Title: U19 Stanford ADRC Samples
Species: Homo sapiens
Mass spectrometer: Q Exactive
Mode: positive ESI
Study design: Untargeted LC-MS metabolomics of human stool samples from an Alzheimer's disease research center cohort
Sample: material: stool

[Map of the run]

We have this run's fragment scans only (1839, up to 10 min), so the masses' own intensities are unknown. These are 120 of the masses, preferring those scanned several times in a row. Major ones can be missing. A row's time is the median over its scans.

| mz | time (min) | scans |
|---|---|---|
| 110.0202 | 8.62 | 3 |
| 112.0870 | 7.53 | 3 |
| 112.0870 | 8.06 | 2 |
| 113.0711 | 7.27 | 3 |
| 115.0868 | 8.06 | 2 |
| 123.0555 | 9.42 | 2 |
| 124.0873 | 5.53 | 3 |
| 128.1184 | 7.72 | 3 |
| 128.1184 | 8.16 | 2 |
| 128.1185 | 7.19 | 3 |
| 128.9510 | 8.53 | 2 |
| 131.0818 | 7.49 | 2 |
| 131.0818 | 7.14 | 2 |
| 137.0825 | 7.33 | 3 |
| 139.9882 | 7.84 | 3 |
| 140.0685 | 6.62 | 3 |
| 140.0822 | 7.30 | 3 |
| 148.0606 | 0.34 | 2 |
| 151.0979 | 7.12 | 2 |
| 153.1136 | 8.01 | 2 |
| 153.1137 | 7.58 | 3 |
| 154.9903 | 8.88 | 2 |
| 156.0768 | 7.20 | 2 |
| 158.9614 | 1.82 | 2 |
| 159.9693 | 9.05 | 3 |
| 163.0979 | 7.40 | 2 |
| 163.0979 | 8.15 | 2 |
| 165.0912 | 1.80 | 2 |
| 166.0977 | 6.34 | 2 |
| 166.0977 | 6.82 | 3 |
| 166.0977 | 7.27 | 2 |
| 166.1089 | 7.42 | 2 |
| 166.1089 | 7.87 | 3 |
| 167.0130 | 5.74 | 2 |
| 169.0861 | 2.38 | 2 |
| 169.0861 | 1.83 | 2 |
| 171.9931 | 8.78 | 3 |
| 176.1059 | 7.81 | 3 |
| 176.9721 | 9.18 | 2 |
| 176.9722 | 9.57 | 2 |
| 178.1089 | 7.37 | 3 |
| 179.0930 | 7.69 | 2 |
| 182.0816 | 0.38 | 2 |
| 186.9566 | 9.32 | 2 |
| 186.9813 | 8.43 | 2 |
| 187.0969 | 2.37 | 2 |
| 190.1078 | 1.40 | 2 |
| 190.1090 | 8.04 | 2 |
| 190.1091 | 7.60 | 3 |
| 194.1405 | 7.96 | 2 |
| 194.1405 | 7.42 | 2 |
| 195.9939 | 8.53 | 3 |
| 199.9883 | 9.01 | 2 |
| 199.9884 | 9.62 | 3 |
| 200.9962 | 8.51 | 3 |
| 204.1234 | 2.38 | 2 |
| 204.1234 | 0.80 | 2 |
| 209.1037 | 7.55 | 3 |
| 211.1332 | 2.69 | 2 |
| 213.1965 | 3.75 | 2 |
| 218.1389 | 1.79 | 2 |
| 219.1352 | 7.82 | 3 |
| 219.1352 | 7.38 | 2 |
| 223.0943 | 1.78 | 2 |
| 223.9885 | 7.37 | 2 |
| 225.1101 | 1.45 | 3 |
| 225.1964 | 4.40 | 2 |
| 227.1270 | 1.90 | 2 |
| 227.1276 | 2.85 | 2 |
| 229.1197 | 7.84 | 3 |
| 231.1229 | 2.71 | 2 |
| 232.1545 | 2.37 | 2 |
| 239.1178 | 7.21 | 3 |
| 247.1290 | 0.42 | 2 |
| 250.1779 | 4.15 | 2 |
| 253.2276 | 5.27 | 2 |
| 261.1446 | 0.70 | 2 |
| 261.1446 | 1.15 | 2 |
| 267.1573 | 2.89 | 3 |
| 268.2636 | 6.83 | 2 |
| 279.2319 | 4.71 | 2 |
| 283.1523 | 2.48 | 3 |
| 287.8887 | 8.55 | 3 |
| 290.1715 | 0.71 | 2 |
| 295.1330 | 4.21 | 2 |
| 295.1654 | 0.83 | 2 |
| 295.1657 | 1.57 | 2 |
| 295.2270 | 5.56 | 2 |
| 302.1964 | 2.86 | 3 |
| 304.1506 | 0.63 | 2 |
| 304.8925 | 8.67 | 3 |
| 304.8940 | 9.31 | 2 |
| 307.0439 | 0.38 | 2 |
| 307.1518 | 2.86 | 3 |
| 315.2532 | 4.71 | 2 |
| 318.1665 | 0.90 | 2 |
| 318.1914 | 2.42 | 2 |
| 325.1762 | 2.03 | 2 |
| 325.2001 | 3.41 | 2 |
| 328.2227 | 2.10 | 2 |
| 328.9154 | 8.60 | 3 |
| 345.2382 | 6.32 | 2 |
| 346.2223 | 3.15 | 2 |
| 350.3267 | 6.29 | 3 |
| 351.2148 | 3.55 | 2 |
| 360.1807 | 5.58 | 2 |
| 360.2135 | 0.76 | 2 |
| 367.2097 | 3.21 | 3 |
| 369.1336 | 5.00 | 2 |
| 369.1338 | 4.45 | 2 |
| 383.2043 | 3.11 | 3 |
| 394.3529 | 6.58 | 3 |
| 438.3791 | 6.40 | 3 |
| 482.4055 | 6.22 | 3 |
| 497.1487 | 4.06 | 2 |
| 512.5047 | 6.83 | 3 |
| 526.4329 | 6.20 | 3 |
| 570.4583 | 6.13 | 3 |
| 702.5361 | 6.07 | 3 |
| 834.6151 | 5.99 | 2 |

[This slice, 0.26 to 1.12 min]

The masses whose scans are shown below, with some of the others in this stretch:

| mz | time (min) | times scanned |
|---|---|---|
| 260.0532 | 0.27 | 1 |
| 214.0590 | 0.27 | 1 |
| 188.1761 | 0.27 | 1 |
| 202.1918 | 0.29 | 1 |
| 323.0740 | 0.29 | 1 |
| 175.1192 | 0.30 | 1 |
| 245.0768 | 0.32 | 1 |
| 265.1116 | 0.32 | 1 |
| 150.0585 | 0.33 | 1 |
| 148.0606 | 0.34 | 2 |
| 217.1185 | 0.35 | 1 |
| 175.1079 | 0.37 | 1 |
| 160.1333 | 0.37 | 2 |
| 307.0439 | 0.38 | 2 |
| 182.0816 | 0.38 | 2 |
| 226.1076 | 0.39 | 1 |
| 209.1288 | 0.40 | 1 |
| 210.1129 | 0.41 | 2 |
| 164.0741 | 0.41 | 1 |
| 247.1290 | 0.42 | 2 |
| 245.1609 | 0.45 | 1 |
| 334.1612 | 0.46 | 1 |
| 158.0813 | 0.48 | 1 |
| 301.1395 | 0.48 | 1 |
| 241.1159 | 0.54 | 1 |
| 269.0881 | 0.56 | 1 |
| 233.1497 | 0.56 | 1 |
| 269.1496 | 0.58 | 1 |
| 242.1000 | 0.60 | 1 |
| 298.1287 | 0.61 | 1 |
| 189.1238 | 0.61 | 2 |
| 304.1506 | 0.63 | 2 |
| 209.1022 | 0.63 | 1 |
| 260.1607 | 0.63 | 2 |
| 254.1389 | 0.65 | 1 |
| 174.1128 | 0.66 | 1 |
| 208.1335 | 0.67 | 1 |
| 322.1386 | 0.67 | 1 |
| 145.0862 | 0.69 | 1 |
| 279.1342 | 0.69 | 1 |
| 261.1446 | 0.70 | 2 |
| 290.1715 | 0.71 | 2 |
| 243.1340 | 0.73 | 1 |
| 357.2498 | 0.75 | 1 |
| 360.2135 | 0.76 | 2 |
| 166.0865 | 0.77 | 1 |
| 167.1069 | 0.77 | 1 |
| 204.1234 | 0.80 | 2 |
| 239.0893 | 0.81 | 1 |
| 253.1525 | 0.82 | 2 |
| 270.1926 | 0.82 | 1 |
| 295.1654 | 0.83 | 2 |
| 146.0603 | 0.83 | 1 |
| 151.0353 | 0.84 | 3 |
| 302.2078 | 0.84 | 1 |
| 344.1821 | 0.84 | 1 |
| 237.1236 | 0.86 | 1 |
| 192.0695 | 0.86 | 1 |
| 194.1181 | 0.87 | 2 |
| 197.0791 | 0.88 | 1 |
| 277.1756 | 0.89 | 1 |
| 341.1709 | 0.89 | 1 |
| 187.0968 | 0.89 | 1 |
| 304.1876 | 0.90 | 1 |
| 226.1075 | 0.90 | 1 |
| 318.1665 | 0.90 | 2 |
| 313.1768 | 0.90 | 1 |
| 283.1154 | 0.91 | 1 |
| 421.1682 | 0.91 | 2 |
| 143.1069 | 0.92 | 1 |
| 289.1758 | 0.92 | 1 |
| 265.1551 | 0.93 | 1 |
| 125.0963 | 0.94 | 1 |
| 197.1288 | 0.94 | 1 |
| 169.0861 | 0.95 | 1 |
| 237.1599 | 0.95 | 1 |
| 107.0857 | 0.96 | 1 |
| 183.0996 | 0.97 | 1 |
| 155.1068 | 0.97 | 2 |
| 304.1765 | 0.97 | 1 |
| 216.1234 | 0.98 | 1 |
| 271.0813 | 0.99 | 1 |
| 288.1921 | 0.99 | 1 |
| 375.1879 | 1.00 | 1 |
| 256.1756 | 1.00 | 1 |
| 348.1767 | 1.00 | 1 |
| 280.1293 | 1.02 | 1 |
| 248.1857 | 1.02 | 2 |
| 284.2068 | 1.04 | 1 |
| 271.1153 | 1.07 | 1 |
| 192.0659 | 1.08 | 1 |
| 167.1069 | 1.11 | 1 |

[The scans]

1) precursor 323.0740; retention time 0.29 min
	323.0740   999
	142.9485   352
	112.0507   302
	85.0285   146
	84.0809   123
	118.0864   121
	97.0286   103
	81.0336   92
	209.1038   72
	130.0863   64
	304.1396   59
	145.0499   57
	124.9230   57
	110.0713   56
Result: By mass alone: 145.0499 C6H9O4+, 130.0863 C6H12NO2+, 118.0864 C5H12NO2+, 112.0507 C4H6N3O+, 110.0713 C5H8N3+, 97.0286 C5H5O2+, 85.0285 C4H5O2+, 84.0809 C5H10N+, 81.0336 C5H5O+.

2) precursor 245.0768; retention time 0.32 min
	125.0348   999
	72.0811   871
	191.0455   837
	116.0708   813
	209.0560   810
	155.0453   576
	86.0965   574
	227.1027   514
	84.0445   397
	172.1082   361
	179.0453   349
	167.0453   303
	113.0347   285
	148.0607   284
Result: [M+H]+ of C9H12N2O6; probably Pseudouridine, O=c1[nH]cc(C2OC(CO)C(O)C2O)c(=O)[nH]1 or a near isomer.
Structure candidates for C9H12N2O6 [M+H]+, most likely first:
- Pseudouridine, O=c1[nH]cc(C2OC(CO)C(O)C2O)c(=O)[nH]1 0.46
- 5-(3,4,5-trihydroxyoxan-2-yl)-1H-pyrimidine-2,4-dione, O=c1[nH]cc(C2OCC(O)C(O)C2O)c(=O)[nH]1 0.14
- O=c1[nH]c(=O)c(C2NC(CO)C(O)C2O)co1 0.08
- O=C1N=NC=C1C1OC(CO)C(O)C(O)C1O 0.07
- O=C1C=NC(C2OC(CO)C(O)C2O)C(=O)N1 0.07
- something else 0.18
Fragment ions:
- 209.0560 C9H9N2O4+ (2 H2O lost)
- 191.0455 C9H7N2O3+ (3 H2O lost)
- 179.0453 C8H7N2O3+
- 167.0453 C7H7N2O3+ (C2H6O3 lost)
- 155.0453 C6H7N2O3+ (C3H6O3 lost)
- 148.0607 C5H10NO4+ (C4H3NO2 lost)
- 125.0348 C5H5N2O2+ (C4H8O4 lost)
- 116.0708 C5H10NO2+ (C4H3NO4 lost)
- 113.0347 C4H5N2O2+ (C5H8O4 lost)
- 84.0445 C4H6NO+ (C5H7NO5 lost)
- 72.0811 C4H10N+ (C5H3NO6 lost)

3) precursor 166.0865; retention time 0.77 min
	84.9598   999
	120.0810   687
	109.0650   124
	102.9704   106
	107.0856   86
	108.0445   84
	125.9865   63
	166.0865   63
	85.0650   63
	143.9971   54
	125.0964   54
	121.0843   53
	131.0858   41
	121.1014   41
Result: Ion C9H12NO2+, likely [M+H]+ of C9H11NO2; structure open. Some main peaks are unassigned, so the spectrum may be mixed.

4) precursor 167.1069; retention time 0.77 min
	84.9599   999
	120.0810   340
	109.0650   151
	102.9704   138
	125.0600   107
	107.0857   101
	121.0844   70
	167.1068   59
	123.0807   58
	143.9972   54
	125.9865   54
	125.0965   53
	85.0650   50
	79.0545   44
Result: Mass differences fit C3H6 to 125.0600, C2H4O2 to 107.0857. By mass alone: 125.0965 C8H13O+, 125.0600 C7H9O2+, 123.0807 C8H11O+, 120.0810 C8H10N+, 109.0650 C7H9O+, 107.0857 C8H11+.

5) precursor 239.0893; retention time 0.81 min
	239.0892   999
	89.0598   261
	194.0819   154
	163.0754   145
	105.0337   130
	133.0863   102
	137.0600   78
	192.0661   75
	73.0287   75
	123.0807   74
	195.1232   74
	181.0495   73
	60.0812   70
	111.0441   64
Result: Ion formula probably C10H16NaO5+. Another ion of the same compound would help confirm this.

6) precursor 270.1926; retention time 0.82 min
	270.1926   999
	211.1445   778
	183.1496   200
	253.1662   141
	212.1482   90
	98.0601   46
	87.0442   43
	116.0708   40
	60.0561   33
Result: Tentatively cyclo(L-Leu-Arg), CC(C)CC1NC(=O)C(CCCNC(=N)N)NC1=O or a related isomer (C12H23N5O2, [M+H]+). Likely class: Carboxylic acids and derivatives.
Structure candidates for C12H23N5O2 [M+H]+, most likely first:
- cyclo(L-Leu-Arg), CC(C)CC1NC(=O)C(CCCNC(=N)N)NC1=O 0.36
- CCC(C)C1NC(=O)C(CCCNC(=N)N)NC1=O (in silico) 0.08
- something else 0.56
Fragment ions:
- 270.1926 C12H24N5O2+ precursor
- 253.1662 C12H21N4O2+ (NH3 lost)
- 211.1445 C11H19N2O2+ (CH5N3 lost)
- 183.1496 C10H19N2O+ (C2H5N3O lost)
- 116.0708 C5H10NO2+ (C7H14N4 lost)
- 98.0601 C5H8NO+ (C7H16N4O lost)
- 87.0442 C4H7O2+ (C8H17N5 lost)

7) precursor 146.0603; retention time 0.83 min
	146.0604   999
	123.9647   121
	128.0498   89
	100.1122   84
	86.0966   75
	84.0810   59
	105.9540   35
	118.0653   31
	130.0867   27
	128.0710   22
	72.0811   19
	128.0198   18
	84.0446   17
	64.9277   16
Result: Ion formula probably C9H8NO+.

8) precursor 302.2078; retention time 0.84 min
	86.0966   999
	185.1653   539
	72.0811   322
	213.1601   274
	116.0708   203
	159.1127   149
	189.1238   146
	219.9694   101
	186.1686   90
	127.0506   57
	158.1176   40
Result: Tentatively Ile-Val-Ala, CCC(C)C(N)C(=O)NC(C(=O)NC(C)C(=O)O)C(C)C or a related isomer (C14H27N3O4, [M+H]+).
Structure candidates for C14H27N3O4 [M+H]+, most likely first:
- Ile-Val-Ala, CCC(C)C(N)C(=O)NC(C(=O)NC(C)C(=O)O)C(C)C 0.24
- Val-Ile-Ala, CCC(C)C(NC(=O)C(N)C(C)C)C(=O)NC(C)C(=O)O 0.04
- Leu-Val-Ala, CC(C)CC(N)C(=O)NC(C(=O)NC(C)C(=O)O)C(C)C 0.03
- something else 0.69
Fragment ions:
- 213.1601 C11H21N2O2+ (C3H7NO2 lost)
- 189.1238 C8H17N2O3+ (C6H11NO lost)
- 185.1653 C10H21N2O+ (C4H7NO3 lost)
- 159.1127 C7H15N2O2+ (C7H13NO2 lost)
- 158.1176 C8H16NO2+ (C6H12N2O2 lost)
- 127.0506 C5H7N2O2+ (C9H21NO2 lost)
- 116.0708 C5H10NO2+ (C9H18N2O2 lost)
- 86.0966 C5H12N+
- 72.0811 C4H10N+

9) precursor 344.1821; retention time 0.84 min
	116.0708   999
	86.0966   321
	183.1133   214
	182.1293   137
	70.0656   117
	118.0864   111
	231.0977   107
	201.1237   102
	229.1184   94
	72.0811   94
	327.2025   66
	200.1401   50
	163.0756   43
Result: Tentatively Leu-Asp-Pro, CC(C)CC(N)C(=O)NC(CC(=O)O)C(=O)N1CCCC1C(=O)O or a related isomer (C15H25N3O6, [M+H]+).
Structure candidates for C15H25N3O6 [M+H]+, most likely first:
- Leu-Asp-Pro, CC(C)CC(N)C(=O)NC(CC(=O)O)C(=O)N1CCCC1C(=O)O 0.17
- Ile-Asp-Pro, CCC(C)C(N)C(=O)NC(CC(=O)O)C(=O)N1CCCC1C(=O)O 0.06
- something else 0.77
Fragment ions:
- 231.0977 C9H15N2O5+ (C6H11NO lost)
- 229.1184 C10H17N2O4+ (C5H9NO2 lost)
- 201.1237 C9H17N2O3+ (C6H9NO3 lost)
- 200.1401 C9H18N3O2+ (C6H8O4 lost)
- 183.1133 C9H15N2O2+ (C6H11NO4 lost)
- 182.1293 C9H16N3O+ (C6H10O5 lost)
- 163.0756 C10H11O2+ (C5H15N3O4 lost)
- 118.0864 C5H12NO2+
- 116.0708 C5H10NO2+
- 86.0966 C5H12N+
- 72.0811 C4H10N+
- 70.0656 C4H8N+

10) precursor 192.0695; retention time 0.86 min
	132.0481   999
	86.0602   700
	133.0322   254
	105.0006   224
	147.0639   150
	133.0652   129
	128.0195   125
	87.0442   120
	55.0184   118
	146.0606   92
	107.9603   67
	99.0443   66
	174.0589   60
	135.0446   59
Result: [M+H]+ of C7H13NO3S, probably 3-(2-acetamidoethylsulfanyl)propanoic acid, CC(=O)NCCSCCC(=O)O. Likely class: Carboxylic acids and derivatives.
Structure candidates for C7H13NO3S [M+H]+, most likely first:
- 3-(2-acetamidoethylsulfanyl)propanoic acid, CC(=O)NCCSCCC(=O)O 0.70
- something else 0.30
Fragment ions:
- 174.0589 C7H12NO2S+ (H2O lost)
- 133.0322 C5H9O2S+ (*CCSCCC(=O)O)
- 132.0481 C5H10NOS+ (*CSCCNC(C)=O)
- 105.0006 C3H5O2S+ (C4H9NO lost)
- 99.0443 C5H7O2+ (C2H7NOS lost)
- 87.0442 C4H7O2+ (C3H7NOS lost)
- 86.0602 C4H8NO+ (*CCNC(C)=O)
- 55.0184 C3H3O+ (C4H11NO2S lost)

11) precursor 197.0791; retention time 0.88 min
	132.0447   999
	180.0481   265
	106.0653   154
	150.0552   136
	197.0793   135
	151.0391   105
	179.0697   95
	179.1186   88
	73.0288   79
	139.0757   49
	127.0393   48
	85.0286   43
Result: Ion formula probably C8H14NaO4+. A better scan would help confirm this. Some main peaks are unassigned, so the spectrum may be mixed.

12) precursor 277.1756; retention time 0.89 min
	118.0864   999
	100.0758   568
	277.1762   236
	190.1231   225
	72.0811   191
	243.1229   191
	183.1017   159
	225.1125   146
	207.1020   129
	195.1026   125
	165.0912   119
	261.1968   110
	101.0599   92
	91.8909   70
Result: Ion formula probably C12H25N2O5+. Likely class: Carboxylic acids and derivatives.
Fragment ions:
- 277.1762 C12H25N2O5+ precursor
- 195.1026 C11H15O3+
- 183.1017 C10H15O3+
- 165.0912 C10H13O2+
- 118.0864 C5H12NO2+ (C7H13NO3 lost)
- 101.0599 C5H9O2+ (C7H16N2O3 lost)
- 100.0758 C5H10NO+ (C7H15NO4 lost)
- 72.0811 C4H10N+

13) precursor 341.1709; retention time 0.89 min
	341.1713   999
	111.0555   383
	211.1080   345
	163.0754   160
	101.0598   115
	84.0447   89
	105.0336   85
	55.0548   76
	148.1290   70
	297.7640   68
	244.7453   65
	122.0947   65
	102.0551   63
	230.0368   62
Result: Ion formula probably C16H25N2O6+.
Fragment ions:
- 341.1713 C16H25N2O6+ precursor
- 211.1080 C10H15N2O3+ (C6H10O3 lost)
- 163.0754 C10H11O2+ (C6H14N2O4 lost)
- 111.0555 C5H7N2O+
- 105.0336 C7H5O+
- 102.0551 C4H8NO2+
- 101.0598 C5H9O2+
- 84.0447 C4H6NO+
- 55.0548 C4H7+

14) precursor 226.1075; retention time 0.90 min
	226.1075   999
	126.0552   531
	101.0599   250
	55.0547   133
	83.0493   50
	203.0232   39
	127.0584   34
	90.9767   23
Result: Ion C11H16NO4+, likely [M+H]+ of C11H15NO4; structure open.
Structure candidates for C11H15NO4 [M+H]+, most likely first:
- 5-(3-hydroxy-2-methyl-4-oxo-1-pyridinyl)pentanoic acid, Cc1c(O)c(=O)ccn1CCCCC(=O)O 0.17
- something else 0.83
Fragment ions:
- 226.1075 C11H16NO4+ precursor
- 126.0552 C6H8NO2+ (C5H8O2 lost)
- 101.0599 C5H9O2+ (C6H7NO2 lost)
- 83.0493 C5H7O+ (C6H9NO3 lost)
- 55.0547 C4H7+ (C7H9NO4 lost)

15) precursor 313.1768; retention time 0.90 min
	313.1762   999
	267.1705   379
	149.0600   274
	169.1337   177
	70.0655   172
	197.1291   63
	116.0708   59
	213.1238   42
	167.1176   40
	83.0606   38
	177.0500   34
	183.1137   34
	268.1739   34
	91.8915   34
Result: Ion formula probably C15H25N2O5+. Another ion of the same compound would help confirm this.
Fragment ions:
- 313.1762 C15H25N2O5+ precursor
- 267.1705 C14H23N2O3+ (CH2O2 lost)
- 213.1238 C10H17N2O3+ (C5H8O2 lost)
- 197.1291 C10H17N2O2+ (C5H8O3 lost)
- 183.1137 C9H15N2O2+ (C6H10O3 lost)
- 177.0500 C5H9N2O5+ (C10H16 lost)
- 169.1337 C9H17N2O+ (C6H8O4 lost)
- 167.1176 C9H15N2O+ (C6H10O4 lost)
- 149.0600 C9H9O2+ (C6H16N2O3 lost)
- 116.0708 C5H10NO2+ (C10H15NO3 lost)
- 83.0606 C4H7N2+
- 70.0655 C4H8N+

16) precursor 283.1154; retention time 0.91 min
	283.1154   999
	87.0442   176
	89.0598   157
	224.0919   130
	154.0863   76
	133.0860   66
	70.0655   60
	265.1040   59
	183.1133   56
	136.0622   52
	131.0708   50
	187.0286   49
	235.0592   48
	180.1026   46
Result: Mass differences fit H2O to 265.1040. By mass alone: 154.0863 C8H12NO2+, 136.0622 C5H6N5+, 133.0860 C6H13O3+, 131.0708 C6H11O3+, 89.0598 C4H9O2+, 87.0442 C4H7O2+, 70.0655 C4H8N+.

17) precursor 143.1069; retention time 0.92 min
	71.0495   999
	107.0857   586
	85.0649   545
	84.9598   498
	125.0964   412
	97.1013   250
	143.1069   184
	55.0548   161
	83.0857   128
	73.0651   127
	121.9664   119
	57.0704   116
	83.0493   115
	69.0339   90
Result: Ion C8H15O2+, likely [M+H]+ of C8H14O2; structure open.
Fragment ions:
- 143.1069 C8H15O2+ precursor
- 125.0964 C8H13O+ (H2O lost)
- 107.0857 C8H11+ (2 H2O lost)
- 97.1013 C7H13+ (CH2O2 lost)
- 85.0649 C5H9O+ (C3H6O lost)
- 83.0857 C6H11+ (C2H4O2 lost)
- 83.0493 C5H7O+ (C3H8O lost)
- 73.0651 C4H9O+ (C4H6O lost)
- 71.0495 C4H7O+ (C4H8O lost)
- 69.0339 C4H5O+ (C4H10O lost)
- 57.0704 C4H9+ (C4H6O2 lost)
- 55.0548 C4H7+ (C4H8O2 lost)

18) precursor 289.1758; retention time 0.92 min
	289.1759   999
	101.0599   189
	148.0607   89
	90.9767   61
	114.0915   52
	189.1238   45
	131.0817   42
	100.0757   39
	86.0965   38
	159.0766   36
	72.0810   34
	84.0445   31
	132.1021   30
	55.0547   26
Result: Ion formula probably C13H25N2O5+.
Fragment ions:
- 289.1759 C13H25N2O5+ precursor
- 189.1238 C8H17N2O3+ (C5H8O2 lost)
- 159.0766 C6H11N2O3+ (C7H14O2 lost)
- 148.0607 C5H10NO4+ (C8H15NO lost)
- 132.1021 C6H14NO2+ (C7H11NO3 lost)
- 131.0817 C5H11N2O2+ (C8H14O3 lost)
- 114.0915 C6H12NO+ (C7H13NO4 lost)
- 101.0599 C5H9O2+ (C8H16N2O3 lost)
- 100.0757 C5H10NO+ (C8H15NO4 lost)
- 86.0965 C5H12N+
- 84.0445 C4H6NO+
- 72.0810 C4H10N+
- 55.0547 C4H7+

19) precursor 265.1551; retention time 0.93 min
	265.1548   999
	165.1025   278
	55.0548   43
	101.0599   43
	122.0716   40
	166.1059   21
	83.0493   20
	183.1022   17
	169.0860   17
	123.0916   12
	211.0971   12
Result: The ion is C14H21N2O3+.
Fragment ions:
- 265.1548 C14H21N2O3+ precursor
- 183.1022 C10H15O3+ (C4H6N2 lost)
- 169.0860 C9H13O3+ (C5H8N2 lost)
- 165.1025 C9H13N2O+ (C5H8O2 lost)
- 123.0916 C7H11N2+ (C7H10O3 lost)
- 101.0599 C5H9O2+ (C9H12N2O lost)
- 83.0493 C5H7O+ (C9H14N2O2 lost)
- 55.0548 C4H7+

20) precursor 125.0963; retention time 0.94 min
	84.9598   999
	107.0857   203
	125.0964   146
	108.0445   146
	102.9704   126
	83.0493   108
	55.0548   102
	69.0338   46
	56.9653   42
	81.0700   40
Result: Elutes with scan 17, and the two masses fit one molecule, C8H14O2, as [M+H]+ there and [M+H-H2O]+ here. So this ion is probably C8H13O+.

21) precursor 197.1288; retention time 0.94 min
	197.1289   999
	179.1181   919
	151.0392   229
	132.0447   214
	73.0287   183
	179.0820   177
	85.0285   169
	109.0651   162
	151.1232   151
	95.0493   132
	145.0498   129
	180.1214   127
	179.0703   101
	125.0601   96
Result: Ion formula probably C10H17N2O2+.
Fragment ions:
- 197.1289 C10H17N2O2+ precursor
- 179.1181 C10H15N2O+ (H2O lost)
- 151.1232 C9H15N2+ (CH2O2 lost)
- 125.0601 C7H9O2+ (C3H8N2 lost)
- 109.0651 C7H9O+ (C3H8N2O lost)
- 95.0493 C6H7O+ (C4H10N2O lost)
- 85.0285 C4H5O2+ (C6H12N2 lost)
- 73.0287 C3H5O2+ (C7H12N2 lost)

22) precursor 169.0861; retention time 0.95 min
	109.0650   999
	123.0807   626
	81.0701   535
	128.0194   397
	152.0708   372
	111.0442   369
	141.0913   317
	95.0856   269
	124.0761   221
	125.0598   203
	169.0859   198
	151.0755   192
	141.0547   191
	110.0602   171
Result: The ion is C9H13O3+.
Fragment ions:
- 169.0859 C9H13O3+ precursor
- 151.0755 C9H11O2+ (H2O lost)
- 141.0913 C8H13O2+ (CO lost)
- 141.0547 C7H9O3+ (C2H4 lost)
- 125.0598 C7H9O2+ (C2H4O lost)
- 123.0807 C8H11O+ (CH2O2 lost)
- 111.0442 C6H7O2+ (C3H6O lost)
- 109.0650 C7H9O+ (C2H4O2 lost)
- 95.0856 C7H11+ (C2H2O3 lost)
- 81.0701 C6H9+ (C3H4O3 lost)

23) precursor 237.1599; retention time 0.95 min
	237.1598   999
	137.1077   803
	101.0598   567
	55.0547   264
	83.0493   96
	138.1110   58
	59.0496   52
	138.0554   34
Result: The ion is C13H21N2O2+.
Fragment ions:
- 237.1598 C13H21N2O2+ precursor
- 138.0554 C7H8NO2+ (C6H13N lost)
- 137.1077 C8H13N2+ (C5H8O2 lost)
- 101.0598 C5H9O2+ (C8H12N2 lost)
- 83.0493 C5H7O+ (C8H14N2O lost)
- 59.0496 C3H7O+ (C10H14N2O lost)
- 55.0547 C4H7+ (C9H14N2O2 lost)

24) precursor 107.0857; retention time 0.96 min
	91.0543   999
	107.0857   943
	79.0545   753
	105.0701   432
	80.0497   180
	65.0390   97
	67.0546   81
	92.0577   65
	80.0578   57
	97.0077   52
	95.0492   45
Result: The ion is C8H11+. May be an in-source fragment.
Fragment ions:
- 107.0857 C8H11+ precursor
- 91.0543 C7H7+ (CH4 lost)
- 79.0545 C6H7+ (C2H4 lost)
- 67.0546 C5H7+ (C3H4 lost)
- 65.0390 C5H5+ (C3H6 lost)

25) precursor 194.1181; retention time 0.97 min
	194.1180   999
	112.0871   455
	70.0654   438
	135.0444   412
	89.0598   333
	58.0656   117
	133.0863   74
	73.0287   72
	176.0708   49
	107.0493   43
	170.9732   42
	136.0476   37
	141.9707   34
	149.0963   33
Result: The ion is C11H16NO2+. A better scan would help confirm this.
Structure candidates for C11H15NO2 [M+H]+, most likely first:
- 3,4-Methylenedioxy-N-methylamphetamine (MDMA), CNC(C)Cc1ccc2c(c1)OCO2 0.41
- 1,3-Benzodioxolylbutanamine, CCC(N)Cc1ccc2c(c1)OCO2 0.04
- something else 0.55
Fragment ions:
- 194.1180 C11H16NO2+ precursor
- 149.0963 C10H13O+ (CH3NO lost)
- 135.0444 C8H7O2+ (C3H9N lost)
- 107.0493 C7H7O+ (C4H9NO lost)
- 73.0287 C3H5O2+ (C8H11N lost)
- 70.0654 C4H8N+ (C7H8O2 lost)
- 58.0656 C3H8N+ (C8H8O2 lost)

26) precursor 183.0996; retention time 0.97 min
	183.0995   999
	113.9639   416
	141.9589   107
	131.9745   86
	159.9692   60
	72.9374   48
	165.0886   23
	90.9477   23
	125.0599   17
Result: Reads as inorganic or metal-containing ion.

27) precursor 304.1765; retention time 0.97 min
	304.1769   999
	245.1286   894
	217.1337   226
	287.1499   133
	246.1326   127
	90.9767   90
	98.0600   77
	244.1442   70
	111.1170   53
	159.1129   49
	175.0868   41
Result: [M+H]+ of C15H21N5O2; probably N=C(N)NCCCC1NC(=O)C(Cc2ccccc2)NC1=O or a near isomer. Likely class: Carboxylic acids and derivatives.
Fragment ions:
- 304.1769 C15H22N5O2+ precursor
- 287.1499 C15H19N4O2+ (NH3 lost)
- 245.1286 C14H17N2O2+ (CH5N3 lost)
- 244.1442 C14H18N3O+ (CH4N2O lost)
- 217.1337 C13H17N2O+ (C2H5N3O lost)
- 175.0868 C10H11N2O+ (C5H11N3O lost)
- 159.1129 C7H15N2O2+ (C8H7N3 lost)
- 111.1170 C8H15+ (C7H7N5O2 lost)
- 98.0600 C5H8NO+

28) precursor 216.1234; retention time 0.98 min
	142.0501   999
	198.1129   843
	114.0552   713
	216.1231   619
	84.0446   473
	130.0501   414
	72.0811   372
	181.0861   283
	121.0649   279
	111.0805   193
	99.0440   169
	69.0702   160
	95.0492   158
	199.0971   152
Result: Ion C10H18NO4+, likely [M+H]+ of C10H17NO4; structure open.
Structure candidates for C10H17NO4 [M+H]+, most likely first:
- CC(C)(O)CCN1C(=O)CCC1C(=O)O 0.44
- something else 0.56
Fragment ions:
- 216.1231 C10H18NO4+ precursor
- 199.0971 C10H15O4+ (NH3 lost)
- 198.1129 C10H16NO3+ (H2O lost)
- 181.0861 C10H13O3+ (H2O + NH3 lost)
- 142.0501 C6H8NO3+ (C4H10O lost)
- 130.0501 C5H8NO3+ (C5H10O lost)
- 121.0649 C8H9O+
- 114.0552 C5H8NO2+ (C5H10O2 lost)
- 111.0805 C7H11O+ (C3H7NO3 lost)
- 99.0440 C5H7O2+ (C5H11NO2 lost)
- 95.0492 C6H7O+ (C4H11NO3 lost)
- 84.0446 C4H6NO+ (C6H12O3 lost)
- 72.0811 C4H10N+ (C6H8O4 lost)
- 69.0702 C5H9+ (C5H9NO4 lost)

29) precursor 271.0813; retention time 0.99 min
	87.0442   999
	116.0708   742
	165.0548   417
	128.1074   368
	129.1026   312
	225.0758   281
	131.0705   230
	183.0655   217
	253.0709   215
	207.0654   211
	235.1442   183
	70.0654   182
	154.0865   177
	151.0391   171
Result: Mass differences fit H2O to 253.0709, CH2O2 to 225.0758, CH2O2 + H2O to 207.0654. By mass alone: 131.0705 C6H11O3+, 116.0708 C5H10NO2+, 87.0442 C4H7O2+, 70.0654 C4H8N+.

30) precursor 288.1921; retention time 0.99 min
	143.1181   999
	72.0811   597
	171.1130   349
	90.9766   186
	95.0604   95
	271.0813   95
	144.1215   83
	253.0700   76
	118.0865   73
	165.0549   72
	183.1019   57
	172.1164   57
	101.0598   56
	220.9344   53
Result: Ion C13H26N3O4+, likely [M+H]+ of C13H25N3O4; structure open.
Structure candidates for C13H25N3O4 [M+H]+, most likely first:
- Ala-Val-Val, CC(N)C(=O)NC(C(=O)NC(C(=O)O)C(C)C)C(C)C 0.51
- something else 0.49
Fragment ions:
- 183.1019 C10H15O3+ (C3H11N3O lost)
- 171.1130 C8H15N2O2+ (C5H11NO2 lost)
- 143.1181 C7H15N2O+ (C6H11NO3 lost)
- 118.0865 C5H12NO2+ (C8H14N2O2 lost)
- 101.0598 C5H9O2+ (C8H17N3O2 lost)
- 95.0604 C5H7N2+ (C8H19NO4 lost)
- 72.0811 C4H10N+

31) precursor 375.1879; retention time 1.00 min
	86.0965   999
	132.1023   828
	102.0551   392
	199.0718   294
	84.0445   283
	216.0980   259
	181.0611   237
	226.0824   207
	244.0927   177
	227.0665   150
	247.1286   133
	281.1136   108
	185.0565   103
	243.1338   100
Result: Ion C15H27N4O7+, likely [M+H]+ of C15H26N4O7; structure open.
Structure candidates for C15H26N4O7 [M+H]+, most likely first:
- Asn-Glu-Ile, CCC(C)C(NC(=O)C(CCC(=O)O)NC(=O)C(N)CC(N)=O)C(=O)O 0.09
- Asn-Glu-Leu, CC(C)CC(NC(=O)C(CCC(=O)O)NC(=O)C(N)CC(N)=O)C(=O)O 0.06
- something else 0.85
Fragment ions:
- 281.1136 C13H17N2O5+
- 247.1286 C10H19N2O5+ (C5H8N2O2 lost)
- 244.0927 C9H14N3O5+ (C6H13NO2 lost)
- 243.1338 C11H19N2O4+ (C4H8N2O3 lost)
- 227.0665 C9H11N2O5+ (C6H16N2O2 lost)
- 226.0824 C9H12N3O4+ (C6H15NO3 lost)
- 216.0980 C8H14N3O4+ (C7H13NO3 lost)
- 199.0718 C8H11N2O4+ (C7H16N2O3 lost)
- 185.0565 C7H9N2O4+ (C8H18N2O3 lost)
- 181.0611 C8H9N2O3+ (C7H18N2O4 lost)
- 132.1023 C6H14NO2+
- 102.0551 C4H8NO2+
- 86.0965 C5H12N+
- 84.0445 C4H6NO+

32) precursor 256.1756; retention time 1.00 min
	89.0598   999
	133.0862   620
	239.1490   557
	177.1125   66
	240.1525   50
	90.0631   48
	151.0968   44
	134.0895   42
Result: pentaethylene glycol, OCCOCCOCCOCCOCCO; C10H22O6, [M+NH4]+. No standard was run. Likely class: Organooxygen compounds.
Structure candidates for C10H22O6 [M+NH4]+, most likely first:
- pentaethylene glycol, OCCOCCOCCOCCOCCO 0.91
- something else 0.09
Fragment ions:
- 239.1490 C10H23O6+ (NH3 lost)
- 177.1125 C8H17O4+ (*CCOCCOCCOCCO)
- 151.0968 C6H15O4+ (*OCCOCCOCCO)
- 133.0862 C6H13O3+ (*CCOCCOCCO)
- 89.0598 C4H9O2+ (*CCOCCO)

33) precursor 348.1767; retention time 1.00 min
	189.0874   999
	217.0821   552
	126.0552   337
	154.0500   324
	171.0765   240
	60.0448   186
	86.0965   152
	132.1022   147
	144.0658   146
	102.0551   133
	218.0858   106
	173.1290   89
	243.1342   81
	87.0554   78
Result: Ion C14H26N3O7+, likely [M+H]+ of C14H25N3O7; structure open. Likely class: Carboxylic acids and derivatives.
Structure candidates for C14H25N3O7 [M+H]+, most likely first:
- Ser-Glu-Leu, CC(C)CC(NC(=O)C(CCC(=O)O)NC(=O)C(N)CO)C(=O)O 0.24
- Ser-Glu-Ile, CCC(C)C(NC(=O)C(CCC(=O)O)NC(=O)C(N)CO)C(=O)O 0.07
- something else 0.69
Fragment ions:
- 243.1342 C11H19N2O4+ (C3H7NO3 lost)
- 217.0821 C8H13N2O5+ (C6H13NO2 lost)
- 189.0874 C7H13N2O4+ (C7H13NO3 lost)
- 173.1290 C8H17N2O2+ (C6H9NO5 lost)
- 171.0765 C7H11N2O3+ (C7H15NO4 lost)
- 154.0500 C7H8NO3+ (C7H18N2O4 lost)
- 144.0658 C6H10NO3+
- 132.1022 C6H14NO2+
- 126.0552 C6H8NO2+
- 102.0551 C4H8NO2+
- 87.0554 C3H7N2O+
- 86.0965 C5H12N+
- 60.0448 C2H6NO+

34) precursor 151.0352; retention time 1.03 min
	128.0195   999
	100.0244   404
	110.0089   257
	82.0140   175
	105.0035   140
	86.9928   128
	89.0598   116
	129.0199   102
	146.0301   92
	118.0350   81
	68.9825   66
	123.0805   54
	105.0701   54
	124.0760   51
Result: Probably not a sample metabolite as such: magnesium adduct ion, MgC5H7N2O2+.

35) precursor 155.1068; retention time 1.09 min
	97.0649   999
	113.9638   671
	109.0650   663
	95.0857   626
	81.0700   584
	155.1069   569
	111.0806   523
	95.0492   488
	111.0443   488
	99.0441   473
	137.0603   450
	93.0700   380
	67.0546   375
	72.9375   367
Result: Mass differences fit C2H6O to 109.0650, C4H8 to 99.0441, C2H4O2 to 95.0857. By mass alone: 111.0806 C7H11O+, 111.0443 C6H7O2+, 109.0650 C7H9O+, 99.0441 C5H7O2+, 97.0649 C6H9O+, 95.0857 C7H11+, 95.0492 C6H7O+, 93.0700 C7H9+, 81.0700 C6H9+, 67.0546 C5H7+.

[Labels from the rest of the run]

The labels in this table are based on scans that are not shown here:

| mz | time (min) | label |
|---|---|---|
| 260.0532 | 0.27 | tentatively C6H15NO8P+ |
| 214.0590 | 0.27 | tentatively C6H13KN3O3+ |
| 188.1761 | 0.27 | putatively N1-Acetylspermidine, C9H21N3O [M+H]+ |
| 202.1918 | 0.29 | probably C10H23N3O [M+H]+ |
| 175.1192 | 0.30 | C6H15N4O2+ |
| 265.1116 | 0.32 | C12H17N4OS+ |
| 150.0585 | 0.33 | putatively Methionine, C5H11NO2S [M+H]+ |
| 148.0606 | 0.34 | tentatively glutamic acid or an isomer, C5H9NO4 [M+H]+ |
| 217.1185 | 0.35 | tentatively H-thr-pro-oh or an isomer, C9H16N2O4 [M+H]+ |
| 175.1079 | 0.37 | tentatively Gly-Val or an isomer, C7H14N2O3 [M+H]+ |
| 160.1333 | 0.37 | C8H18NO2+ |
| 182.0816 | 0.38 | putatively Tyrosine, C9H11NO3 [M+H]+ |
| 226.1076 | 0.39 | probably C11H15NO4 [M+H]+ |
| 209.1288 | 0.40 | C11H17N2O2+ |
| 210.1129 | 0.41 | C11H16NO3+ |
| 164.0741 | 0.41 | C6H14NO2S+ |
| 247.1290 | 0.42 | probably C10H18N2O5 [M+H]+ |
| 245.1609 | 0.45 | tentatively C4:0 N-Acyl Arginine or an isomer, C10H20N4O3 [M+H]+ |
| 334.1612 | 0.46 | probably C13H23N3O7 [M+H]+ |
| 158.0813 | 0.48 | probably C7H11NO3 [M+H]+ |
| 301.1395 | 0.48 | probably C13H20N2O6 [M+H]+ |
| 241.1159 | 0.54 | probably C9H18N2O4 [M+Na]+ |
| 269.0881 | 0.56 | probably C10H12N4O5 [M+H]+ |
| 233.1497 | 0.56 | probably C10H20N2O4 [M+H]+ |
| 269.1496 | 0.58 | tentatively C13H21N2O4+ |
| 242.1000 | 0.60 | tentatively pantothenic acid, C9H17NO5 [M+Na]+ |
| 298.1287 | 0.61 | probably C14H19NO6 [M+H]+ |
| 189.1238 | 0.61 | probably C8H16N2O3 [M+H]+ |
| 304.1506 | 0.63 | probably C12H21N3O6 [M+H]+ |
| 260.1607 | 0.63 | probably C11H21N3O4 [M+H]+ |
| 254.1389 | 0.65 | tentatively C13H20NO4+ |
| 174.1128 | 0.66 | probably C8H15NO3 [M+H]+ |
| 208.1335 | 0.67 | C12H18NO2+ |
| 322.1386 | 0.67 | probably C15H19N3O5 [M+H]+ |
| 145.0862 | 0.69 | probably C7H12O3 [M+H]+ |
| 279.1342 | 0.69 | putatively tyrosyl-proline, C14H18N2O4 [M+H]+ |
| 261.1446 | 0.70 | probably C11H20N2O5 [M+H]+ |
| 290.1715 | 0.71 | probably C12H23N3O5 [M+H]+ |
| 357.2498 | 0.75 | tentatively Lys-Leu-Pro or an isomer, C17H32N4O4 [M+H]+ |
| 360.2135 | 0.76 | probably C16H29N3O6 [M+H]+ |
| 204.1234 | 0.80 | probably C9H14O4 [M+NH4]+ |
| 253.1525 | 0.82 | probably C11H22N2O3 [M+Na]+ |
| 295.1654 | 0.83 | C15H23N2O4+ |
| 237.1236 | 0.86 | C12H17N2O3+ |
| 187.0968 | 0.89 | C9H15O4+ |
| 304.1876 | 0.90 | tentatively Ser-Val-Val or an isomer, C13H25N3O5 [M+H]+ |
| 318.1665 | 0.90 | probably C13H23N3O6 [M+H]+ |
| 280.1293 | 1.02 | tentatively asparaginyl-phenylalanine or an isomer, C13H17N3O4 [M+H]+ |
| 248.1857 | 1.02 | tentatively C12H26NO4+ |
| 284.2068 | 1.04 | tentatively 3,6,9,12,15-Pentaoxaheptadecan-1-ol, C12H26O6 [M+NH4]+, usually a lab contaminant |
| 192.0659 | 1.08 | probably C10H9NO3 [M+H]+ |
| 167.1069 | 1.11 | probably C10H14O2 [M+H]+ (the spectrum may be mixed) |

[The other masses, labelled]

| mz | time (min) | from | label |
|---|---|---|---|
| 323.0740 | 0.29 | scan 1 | unknown |
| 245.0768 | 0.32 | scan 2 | likely Pseudouridine or an isomer, C9H12N2O6 [M+H]+ |
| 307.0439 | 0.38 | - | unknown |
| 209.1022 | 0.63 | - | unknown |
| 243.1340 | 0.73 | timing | probably [M+H-H2O]+ of the molecule that gives 261.1446 (C11H20N2O5) |
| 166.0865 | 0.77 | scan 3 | probably C9H11NO2 [M+H]+ (the spectrum may be mixed) |
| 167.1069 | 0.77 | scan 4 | unknown |
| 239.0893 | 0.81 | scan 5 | tentatively C10H16NaO5+ |
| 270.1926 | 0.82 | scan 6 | tentatively cyclo(L-Leu-Arg) or an isomer, C12H23N5O2 [M+H]+ |
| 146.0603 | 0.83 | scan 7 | tentatively C9H8NO+ |
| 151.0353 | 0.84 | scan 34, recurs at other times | probably a magnesium adduct ion (perhaps background, or a peak's tail) |
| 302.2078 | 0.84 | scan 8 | tentatively Ile-Val-Ala or an isomer, C14H27N3O4 [M+H]+ |
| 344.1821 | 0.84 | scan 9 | tentatively Leu-Asp-Pro or an isomer, C15H25N3O6 [M+H]+ |
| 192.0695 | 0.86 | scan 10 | likely 3-(2-acetamidoethylsulfanyl)propanoic acid, C7H13NO3S [M+H]+ |
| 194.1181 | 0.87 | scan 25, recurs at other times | probably C11H16NO2+ (perhaps background, or a peak's tail) |
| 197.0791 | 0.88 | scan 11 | tentatively C8H14NaO4+ (the spectrum may be mixed) |
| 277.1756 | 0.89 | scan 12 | tentatively C12H25N2O5+ |
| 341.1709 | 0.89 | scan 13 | tentatively C16H25N2O6+ |
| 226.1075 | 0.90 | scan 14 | probably C11H15NO4 [M+H]+ |
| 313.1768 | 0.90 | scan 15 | tentatively C15H25N2O5+ |
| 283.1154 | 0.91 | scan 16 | unknown |
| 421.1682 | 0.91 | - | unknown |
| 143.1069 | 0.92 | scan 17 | probably C8H14O2 [M+H]+ |
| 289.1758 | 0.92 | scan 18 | tentatively C13H25N2O5+ |
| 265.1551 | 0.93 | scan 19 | C14H21N2O3+ |
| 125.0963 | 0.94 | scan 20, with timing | probably [M+H-H2O]+ of the molecule that gives 143.1069 (C8H14O2) |
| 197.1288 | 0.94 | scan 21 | tentatively C10H17N2O2+ |
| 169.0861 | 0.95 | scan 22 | C9H13O3+ |
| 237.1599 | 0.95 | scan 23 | C13H21N2O2+ |
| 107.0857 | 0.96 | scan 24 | C8H11+ |
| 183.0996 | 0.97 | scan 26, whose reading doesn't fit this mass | unknown |
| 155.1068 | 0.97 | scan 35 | unknown |
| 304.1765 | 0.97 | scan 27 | likely N=C(N)NCCCC1NC(=O)C(Cc2ccccc2)NC1=O or an isomer, C15H21N5O2 [M+H]+ |
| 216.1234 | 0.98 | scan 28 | probably C10H17NO4 [M+H]+ |
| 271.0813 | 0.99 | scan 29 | unknown |
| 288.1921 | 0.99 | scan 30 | probably C13H25N3O4 [M+H]+ |
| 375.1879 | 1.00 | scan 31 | probably C15H26N4O7 [M+H]+ |
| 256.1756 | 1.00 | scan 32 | pentaethylene glycol, C10H22O6 [M+NH4]+, usually a lab contaminant |
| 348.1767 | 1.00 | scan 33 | probably C14H25N3O7 [M+H]+ |
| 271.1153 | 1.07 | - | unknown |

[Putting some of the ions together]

- At 0.70 min, 2 masses probably come from one molecule, C11H20N2O5: 261.1446 [M+H]+ and 243.1340 [M+H-H2O]+.
- At 0.92 min, 2 masses probably come from one molecule, C8H14O2: 143.1069 [M+H]+ and 125.0963 [M+H-H2O]+.